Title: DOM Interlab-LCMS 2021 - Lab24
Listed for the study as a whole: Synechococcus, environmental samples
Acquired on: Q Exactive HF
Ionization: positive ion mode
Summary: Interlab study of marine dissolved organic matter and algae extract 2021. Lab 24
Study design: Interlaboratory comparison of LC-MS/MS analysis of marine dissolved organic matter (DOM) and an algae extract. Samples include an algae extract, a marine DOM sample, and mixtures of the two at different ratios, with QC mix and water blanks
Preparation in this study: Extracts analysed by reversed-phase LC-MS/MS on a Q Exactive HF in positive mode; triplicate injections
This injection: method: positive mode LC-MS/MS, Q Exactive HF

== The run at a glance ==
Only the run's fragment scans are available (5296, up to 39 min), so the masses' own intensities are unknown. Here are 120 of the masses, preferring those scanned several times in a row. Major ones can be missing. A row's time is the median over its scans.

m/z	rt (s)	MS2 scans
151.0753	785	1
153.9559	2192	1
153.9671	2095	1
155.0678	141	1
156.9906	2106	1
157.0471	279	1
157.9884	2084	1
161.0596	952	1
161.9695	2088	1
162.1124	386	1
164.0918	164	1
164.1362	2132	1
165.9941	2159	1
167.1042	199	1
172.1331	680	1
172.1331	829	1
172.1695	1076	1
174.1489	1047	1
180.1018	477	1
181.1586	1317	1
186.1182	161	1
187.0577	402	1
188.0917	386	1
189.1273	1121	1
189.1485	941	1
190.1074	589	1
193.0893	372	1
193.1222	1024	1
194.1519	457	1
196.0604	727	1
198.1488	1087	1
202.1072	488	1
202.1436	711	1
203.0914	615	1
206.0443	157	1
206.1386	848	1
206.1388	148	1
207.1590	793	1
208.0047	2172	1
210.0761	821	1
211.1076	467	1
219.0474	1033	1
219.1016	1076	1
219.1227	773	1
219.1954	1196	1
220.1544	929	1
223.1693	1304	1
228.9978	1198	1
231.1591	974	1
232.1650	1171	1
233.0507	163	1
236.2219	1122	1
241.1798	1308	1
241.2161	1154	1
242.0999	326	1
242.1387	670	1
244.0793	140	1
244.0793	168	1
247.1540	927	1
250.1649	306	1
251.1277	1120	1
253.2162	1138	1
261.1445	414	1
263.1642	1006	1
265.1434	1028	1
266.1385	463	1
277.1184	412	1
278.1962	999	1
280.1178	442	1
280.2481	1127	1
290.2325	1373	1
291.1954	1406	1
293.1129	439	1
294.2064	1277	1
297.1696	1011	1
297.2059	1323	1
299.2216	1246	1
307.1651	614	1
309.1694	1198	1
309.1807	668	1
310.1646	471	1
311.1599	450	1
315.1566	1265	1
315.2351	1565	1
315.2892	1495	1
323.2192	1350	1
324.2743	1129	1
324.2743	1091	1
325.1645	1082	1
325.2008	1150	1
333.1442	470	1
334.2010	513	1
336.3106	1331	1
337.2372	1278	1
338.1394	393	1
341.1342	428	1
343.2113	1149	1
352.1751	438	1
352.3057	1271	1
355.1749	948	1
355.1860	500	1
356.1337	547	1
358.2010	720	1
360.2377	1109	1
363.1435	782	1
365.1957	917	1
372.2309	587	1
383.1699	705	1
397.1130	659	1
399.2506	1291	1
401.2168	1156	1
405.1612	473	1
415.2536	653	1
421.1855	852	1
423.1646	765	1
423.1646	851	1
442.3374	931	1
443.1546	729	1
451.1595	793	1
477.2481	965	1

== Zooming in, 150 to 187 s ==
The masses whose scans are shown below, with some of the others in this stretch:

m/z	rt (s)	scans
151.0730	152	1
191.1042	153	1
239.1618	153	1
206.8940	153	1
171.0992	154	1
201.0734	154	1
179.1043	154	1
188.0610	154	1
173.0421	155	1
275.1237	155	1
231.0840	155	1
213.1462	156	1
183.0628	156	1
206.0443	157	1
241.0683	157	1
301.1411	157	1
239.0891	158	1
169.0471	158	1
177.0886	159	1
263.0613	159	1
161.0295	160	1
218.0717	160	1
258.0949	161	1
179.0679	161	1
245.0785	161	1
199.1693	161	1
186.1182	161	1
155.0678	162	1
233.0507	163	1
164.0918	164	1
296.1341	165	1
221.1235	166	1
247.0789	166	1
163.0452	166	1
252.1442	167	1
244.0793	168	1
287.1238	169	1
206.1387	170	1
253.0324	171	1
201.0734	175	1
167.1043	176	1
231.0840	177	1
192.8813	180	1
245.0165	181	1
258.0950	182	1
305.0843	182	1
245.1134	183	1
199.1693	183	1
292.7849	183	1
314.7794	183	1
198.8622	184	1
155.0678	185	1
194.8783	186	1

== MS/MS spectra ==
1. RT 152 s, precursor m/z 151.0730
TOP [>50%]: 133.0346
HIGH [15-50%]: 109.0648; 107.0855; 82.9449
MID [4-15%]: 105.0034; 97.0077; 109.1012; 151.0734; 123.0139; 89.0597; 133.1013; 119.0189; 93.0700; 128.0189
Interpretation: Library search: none. No confident formula. By mass alone: 109.0648 C7H9O+, 89.0597 C4H9O2+.

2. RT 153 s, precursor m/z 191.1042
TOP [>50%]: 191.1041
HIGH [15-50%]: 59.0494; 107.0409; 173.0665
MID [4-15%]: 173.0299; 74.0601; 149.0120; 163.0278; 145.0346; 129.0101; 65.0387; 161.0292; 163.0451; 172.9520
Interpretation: Ion formula probably C10H16NaO2+.

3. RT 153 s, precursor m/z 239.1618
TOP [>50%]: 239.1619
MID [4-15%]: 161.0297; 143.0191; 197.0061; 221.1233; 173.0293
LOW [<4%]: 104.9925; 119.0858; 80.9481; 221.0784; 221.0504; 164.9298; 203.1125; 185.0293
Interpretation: Ion formula probably C12H24NaO3+. Another ion of the same compound would help confirm this.

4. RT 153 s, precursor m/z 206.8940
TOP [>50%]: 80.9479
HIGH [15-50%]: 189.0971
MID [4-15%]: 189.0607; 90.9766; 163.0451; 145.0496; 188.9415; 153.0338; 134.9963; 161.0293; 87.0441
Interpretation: Likely salt cluster ion: CHO2Cl2Na4+.

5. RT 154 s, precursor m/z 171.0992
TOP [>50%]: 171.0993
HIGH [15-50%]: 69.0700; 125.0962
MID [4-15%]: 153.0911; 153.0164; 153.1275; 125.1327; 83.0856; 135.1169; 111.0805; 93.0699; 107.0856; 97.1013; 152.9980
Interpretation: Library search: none. No confident formula.

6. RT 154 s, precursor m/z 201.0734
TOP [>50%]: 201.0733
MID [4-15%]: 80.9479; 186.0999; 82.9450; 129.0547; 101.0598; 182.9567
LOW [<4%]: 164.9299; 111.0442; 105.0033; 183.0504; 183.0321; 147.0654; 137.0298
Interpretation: Ion formula probably C7H14NaO5+.

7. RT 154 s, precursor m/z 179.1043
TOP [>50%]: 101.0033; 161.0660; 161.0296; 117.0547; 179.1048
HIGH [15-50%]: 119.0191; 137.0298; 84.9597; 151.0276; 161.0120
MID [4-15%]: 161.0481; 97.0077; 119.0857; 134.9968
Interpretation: The ion is C9H16NaO2+. Another ion of the same compound would help confirm this. Much of the strong signal is not assigned to this ion.

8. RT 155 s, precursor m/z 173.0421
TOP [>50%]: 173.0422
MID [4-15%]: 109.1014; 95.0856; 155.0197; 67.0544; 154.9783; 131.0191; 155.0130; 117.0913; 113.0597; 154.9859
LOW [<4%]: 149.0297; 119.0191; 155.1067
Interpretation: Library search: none. No confident formula.

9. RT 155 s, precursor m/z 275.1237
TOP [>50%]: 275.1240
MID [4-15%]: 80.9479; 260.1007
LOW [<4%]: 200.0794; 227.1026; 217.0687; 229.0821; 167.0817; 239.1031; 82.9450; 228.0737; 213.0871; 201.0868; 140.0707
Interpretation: Likely formula C11H18N2O6 ([M+H]+, ion C11H19N2O6+). Likely class: Carboxylic acids and derivatives.
Peak assignments: m/z 275.1240 C11H19N2O6+ precursor | m/z 260.1007 C10H16N2O6+• | m/z 239.1031 C11H15N2O4+ loss of 2 H2O | m/z 229.0821 C9H13N2O5+ loss of C2H6O | m/z 227.1026 C10H15N2O4+ loss of CH4O2 | m/z 213.0871 C9H13N2O4+ loss of C2H6O2 | m/z 201.0868 C8H13N2O4+ loss of C3H6O2 | m/z 200.0794 C8H12N2O4+• | m/z 167.0817 C8H11N2O2+ loss of C3H8O4 | m/z 140.0707 C7H10NO2+ loss of C4H9NO4

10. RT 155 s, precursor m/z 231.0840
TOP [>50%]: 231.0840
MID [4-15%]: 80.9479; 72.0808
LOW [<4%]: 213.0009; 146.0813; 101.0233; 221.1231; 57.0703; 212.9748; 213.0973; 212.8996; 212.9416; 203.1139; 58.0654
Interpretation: Ion formula probably C8H16NaO6+. This spectrum alone may not be enough to confirm it.

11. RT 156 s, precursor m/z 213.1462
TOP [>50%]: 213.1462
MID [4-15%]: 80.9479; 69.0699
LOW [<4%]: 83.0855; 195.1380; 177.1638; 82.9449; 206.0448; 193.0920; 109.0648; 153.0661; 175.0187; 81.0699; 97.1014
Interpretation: The ion is C10H22NaO3+. Another ion of the same compound would help confirm this.

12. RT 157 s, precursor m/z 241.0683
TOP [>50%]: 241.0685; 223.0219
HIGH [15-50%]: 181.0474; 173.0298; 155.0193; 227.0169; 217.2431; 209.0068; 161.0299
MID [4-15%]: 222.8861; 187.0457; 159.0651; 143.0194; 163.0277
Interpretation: The ion is C9H14NaO6+.

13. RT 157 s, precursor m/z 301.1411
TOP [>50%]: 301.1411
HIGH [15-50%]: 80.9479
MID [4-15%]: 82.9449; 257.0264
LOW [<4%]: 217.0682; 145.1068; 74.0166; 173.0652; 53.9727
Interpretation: The ion is C16H22NaO4+. Another ion of the same compound would help confirm this.

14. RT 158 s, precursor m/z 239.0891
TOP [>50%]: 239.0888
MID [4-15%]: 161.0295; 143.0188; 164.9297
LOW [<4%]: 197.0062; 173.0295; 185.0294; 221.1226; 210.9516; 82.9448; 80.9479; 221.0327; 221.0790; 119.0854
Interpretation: Ion formula probably C10H16NaO5+. Another ion of the same compound would help confirm this.

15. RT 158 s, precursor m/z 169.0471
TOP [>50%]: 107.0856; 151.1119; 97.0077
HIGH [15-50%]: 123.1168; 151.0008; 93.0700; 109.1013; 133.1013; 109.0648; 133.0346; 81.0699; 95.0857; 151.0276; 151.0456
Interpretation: Ion formula probably C6H10NaO4+. Much of the strong signal is not assigned to this ion.

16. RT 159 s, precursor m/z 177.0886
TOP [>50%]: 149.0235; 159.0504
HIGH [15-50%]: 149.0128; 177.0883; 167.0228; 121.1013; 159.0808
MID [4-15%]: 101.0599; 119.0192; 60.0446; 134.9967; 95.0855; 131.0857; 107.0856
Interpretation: The ion is C9H14NaO2+. Another ion of the same compound would help confirm this.

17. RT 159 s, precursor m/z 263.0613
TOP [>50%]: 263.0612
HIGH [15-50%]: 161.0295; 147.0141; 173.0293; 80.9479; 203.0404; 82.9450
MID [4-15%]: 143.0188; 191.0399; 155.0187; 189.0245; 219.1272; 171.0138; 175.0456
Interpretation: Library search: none. Candidate ion formulas, none certain: C9H16N2O3PS+, score 0.12. Mass differences fit C2H4O2 to 203.0404.

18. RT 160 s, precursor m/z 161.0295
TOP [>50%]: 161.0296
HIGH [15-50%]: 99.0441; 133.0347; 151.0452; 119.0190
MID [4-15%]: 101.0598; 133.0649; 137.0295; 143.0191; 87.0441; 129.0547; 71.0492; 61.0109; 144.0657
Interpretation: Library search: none. No confident formula. Mass differences fit H2O to 143.0191, CO to 133.0347, C2H2O to 119.0190.

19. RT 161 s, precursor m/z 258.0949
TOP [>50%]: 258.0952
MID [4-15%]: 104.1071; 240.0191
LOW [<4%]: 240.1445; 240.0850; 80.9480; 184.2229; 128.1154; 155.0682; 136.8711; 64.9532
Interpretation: Ion formula probably C9H17NNaO6+. Another ion of the same compound would help confirm this.

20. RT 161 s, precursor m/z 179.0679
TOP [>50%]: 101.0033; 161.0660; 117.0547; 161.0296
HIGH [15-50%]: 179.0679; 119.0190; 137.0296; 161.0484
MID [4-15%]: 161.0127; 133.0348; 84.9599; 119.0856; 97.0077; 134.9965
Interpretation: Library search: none. No confident formula. By mass alone: 117.0547 C5H9O3+.

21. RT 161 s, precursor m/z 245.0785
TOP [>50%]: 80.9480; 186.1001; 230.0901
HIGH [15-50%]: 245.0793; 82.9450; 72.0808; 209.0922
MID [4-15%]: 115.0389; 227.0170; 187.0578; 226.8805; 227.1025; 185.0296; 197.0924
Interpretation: The ion is C12H14NaO4+. Another ion of the same compound would help confirm this.

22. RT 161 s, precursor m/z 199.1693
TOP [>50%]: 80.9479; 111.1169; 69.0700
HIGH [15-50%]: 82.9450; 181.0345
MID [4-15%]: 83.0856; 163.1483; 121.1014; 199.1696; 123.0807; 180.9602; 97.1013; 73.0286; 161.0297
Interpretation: The ion is C12H23O2+.

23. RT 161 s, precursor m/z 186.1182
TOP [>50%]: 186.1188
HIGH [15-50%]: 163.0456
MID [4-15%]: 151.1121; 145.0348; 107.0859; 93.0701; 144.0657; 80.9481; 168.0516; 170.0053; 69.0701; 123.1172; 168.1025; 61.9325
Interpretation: Ion formula probably C8H18NaO3+. The selected precursor is its M+1 isotope peak.

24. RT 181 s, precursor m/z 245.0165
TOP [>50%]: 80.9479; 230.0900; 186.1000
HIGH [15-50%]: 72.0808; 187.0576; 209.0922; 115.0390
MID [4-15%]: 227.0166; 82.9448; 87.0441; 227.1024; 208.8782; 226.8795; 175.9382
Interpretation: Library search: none. No confident formula.

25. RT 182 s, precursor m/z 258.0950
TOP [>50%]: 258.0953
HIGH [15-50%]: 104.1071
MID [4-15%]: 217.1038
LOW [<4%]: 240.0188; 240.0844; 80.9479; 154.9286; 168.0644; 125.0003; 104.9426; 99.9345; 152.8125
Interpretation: Ion formula probably C9H17NNaO6+. Another ion of the same compound would help confirm this.
Peak assignments: m/z 258.0953 C9H17NNaO6+ precursor | m/z 240.0844 C9H15NNaO5+ loss of H2O | m/z 104.1071 C5H14NO+ loss of C4H3NaO5

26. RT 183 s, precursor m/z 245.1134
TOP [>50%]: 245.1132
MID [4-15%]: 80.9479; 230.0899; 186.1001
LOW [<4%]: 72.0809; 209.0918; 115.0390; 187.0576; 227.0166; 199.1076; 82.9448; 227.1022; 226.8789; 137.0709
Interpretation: The ion is C10H17N2O5+. Likely class: Carboxylic acids and derivatives.
Peak assignments: m/z 245.1132 C10H17N2O5+ precursor | m/z 230.0899 C9H14N2O5+• | m/z 227.1022 C10H15N2O4+ loss of H2O | m/z 209.0918 C10H13N2O3+ loss of 2 H2O | m/z 199.1076 C9H15N2O3+ loss of CH2O2 | m/z 137.0709 C7H9N2O+ loss of C3H8O4 | m/z 115.0390 C5H7O3+ loss of C5H10N2O2 | m/z 72.0809 C4H10N+ loss of C6H7NO5

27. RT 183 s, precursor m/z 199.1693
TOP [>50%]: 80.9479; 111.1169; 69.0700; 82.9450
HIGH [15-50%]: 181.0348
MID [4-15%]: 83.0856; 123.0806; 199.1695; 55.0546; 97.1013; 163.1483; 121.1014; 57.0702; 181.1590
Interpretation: The ion is C12H23O2+.

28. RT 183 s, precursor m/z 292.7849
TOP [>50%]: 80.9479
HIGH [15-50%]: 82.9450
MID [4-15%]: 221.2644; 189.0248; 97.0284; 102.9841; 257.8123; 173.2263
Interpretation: Reads as inorganic or metal-containing ion.

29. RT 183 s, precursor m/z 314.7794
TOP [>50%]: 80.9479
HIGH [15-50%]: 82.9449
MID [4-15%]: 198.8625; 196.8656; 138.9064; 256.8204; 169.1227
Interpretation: Reads as inorganic or metal-containing ion.

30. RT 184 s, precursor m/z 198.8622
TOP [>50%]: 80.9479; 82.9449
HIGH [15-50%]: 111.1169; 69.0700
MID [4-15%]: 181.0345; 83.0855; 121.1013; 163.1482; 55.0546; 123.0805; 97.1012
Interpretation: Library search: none. No confident formula.

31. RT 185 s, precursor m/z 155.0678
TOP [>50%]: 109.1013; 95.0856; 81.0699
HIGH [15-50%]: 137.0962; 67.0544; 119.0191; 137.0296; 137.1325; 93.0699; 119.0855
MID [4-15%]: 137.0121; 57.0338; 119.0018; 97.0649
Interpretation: Ion formula probably C6H12NaO3+. Much of the strong signal is not assigned to this ion.

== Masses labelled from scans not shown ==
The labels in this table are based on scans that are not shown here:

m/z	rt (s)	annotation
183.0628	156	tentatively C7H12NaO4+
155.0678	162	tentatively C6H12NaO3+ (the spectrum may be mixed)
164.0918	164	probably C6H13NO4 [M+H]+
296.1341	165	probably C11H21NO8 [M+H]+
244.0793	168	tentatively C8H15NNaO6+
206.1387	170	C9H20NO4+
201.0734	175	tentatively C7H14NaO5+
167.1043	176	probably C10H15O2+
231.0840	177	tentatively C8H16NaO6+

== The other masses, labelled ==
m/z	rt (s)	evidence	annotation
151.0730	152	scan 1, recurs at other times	unknown (perhaps background, or a peak's tail)
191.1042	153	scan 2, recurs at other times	tentatively C10H16NaO2+ (perhaps background, or a peak's tail)
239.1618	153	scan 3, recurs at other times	tentatively C12H24NaO3+ (perhaps background, or a peak's tail)
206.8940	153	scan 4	probably a salt cluster ion
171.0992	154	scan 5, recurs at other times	unknown (perhaps background, or a peak's tail)
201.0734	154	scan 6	tentatively C7H14NaO5+
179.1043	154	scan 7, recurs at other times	probably C9H16NaO2+ (the spectrum may be mixed) (perhaps background, or a peak's tail)
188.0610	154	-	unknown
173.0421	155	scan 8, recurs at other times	unknown (perhaps background, or a peak's tail)
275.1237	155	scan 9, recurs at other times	probably C11H18N2O6 [M+H]+ (perhaps background, or a peak's tail)
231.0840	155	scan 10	tentatively C8H16NaO6+
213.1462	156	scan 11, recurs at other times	probably C10H22NaO3+ (perhaps background, or a peak's tail)
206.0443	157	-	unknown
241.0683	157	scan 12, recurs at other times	probably C9H14NaO6+ (perhaps background, or a peak's tail)
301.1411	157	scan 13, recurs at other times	probably C16H22NaO4+ (perhaps background, or a peak's tail)
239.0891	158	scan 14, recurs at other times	tentatively C10H16NaO5+ (perhaps background, or a peak's tail)
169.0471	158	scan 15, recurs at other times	tentatively C6H10NaO4+ (the spectrum may be mixed) (perhaps background, or a peak's tail)
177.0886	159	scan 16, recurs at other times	probably C9H14NaO2+ (perhaps background, or a peak's tail)
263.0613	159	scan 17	unknown
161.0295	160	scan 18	unknown
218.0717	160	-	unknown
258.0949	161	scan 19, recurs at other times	tentatively C9H17NNaO6+ (perhaps background, or a peak's tail)
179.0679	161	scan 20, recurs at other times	unknown (perhaps background, or a peak's tail)
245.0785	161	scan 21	probably C12H14NaO4+
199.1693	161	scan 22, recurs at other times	probably C12H23O2+ (perhaps background, or a peak's tail)
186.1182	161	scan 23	perhaps an isotope peak of C8H18NaO3+
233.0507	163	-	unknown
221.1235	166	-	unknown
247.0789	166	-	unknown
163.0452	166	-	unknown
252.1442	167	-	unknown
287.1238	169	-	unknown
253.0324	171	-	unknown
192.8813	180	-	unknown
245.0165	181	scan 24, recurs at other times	unknown (perhaps background, or a peak's tail)
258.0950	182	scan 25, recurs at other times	tentatively C9H17NNaO6+ (perhaps background, or a peak's tail)
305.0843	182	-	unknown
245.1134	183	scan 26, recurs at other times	C10H17N2O5+ (perhaps background, or a peak's tail)
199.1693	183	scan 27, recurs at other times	probably C12H23O2+ (perhaps background, or a peak's tail)
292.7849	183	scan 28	probably an inorganic or metal-containing ion
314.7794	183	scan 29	probably an inorganic or metal-containing ion
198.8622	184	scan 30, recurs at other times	unknown (perhaps background, or a peak's tail)
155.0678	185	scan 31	tentatively C6H12NaO3+ (the spectrum may be mixed)
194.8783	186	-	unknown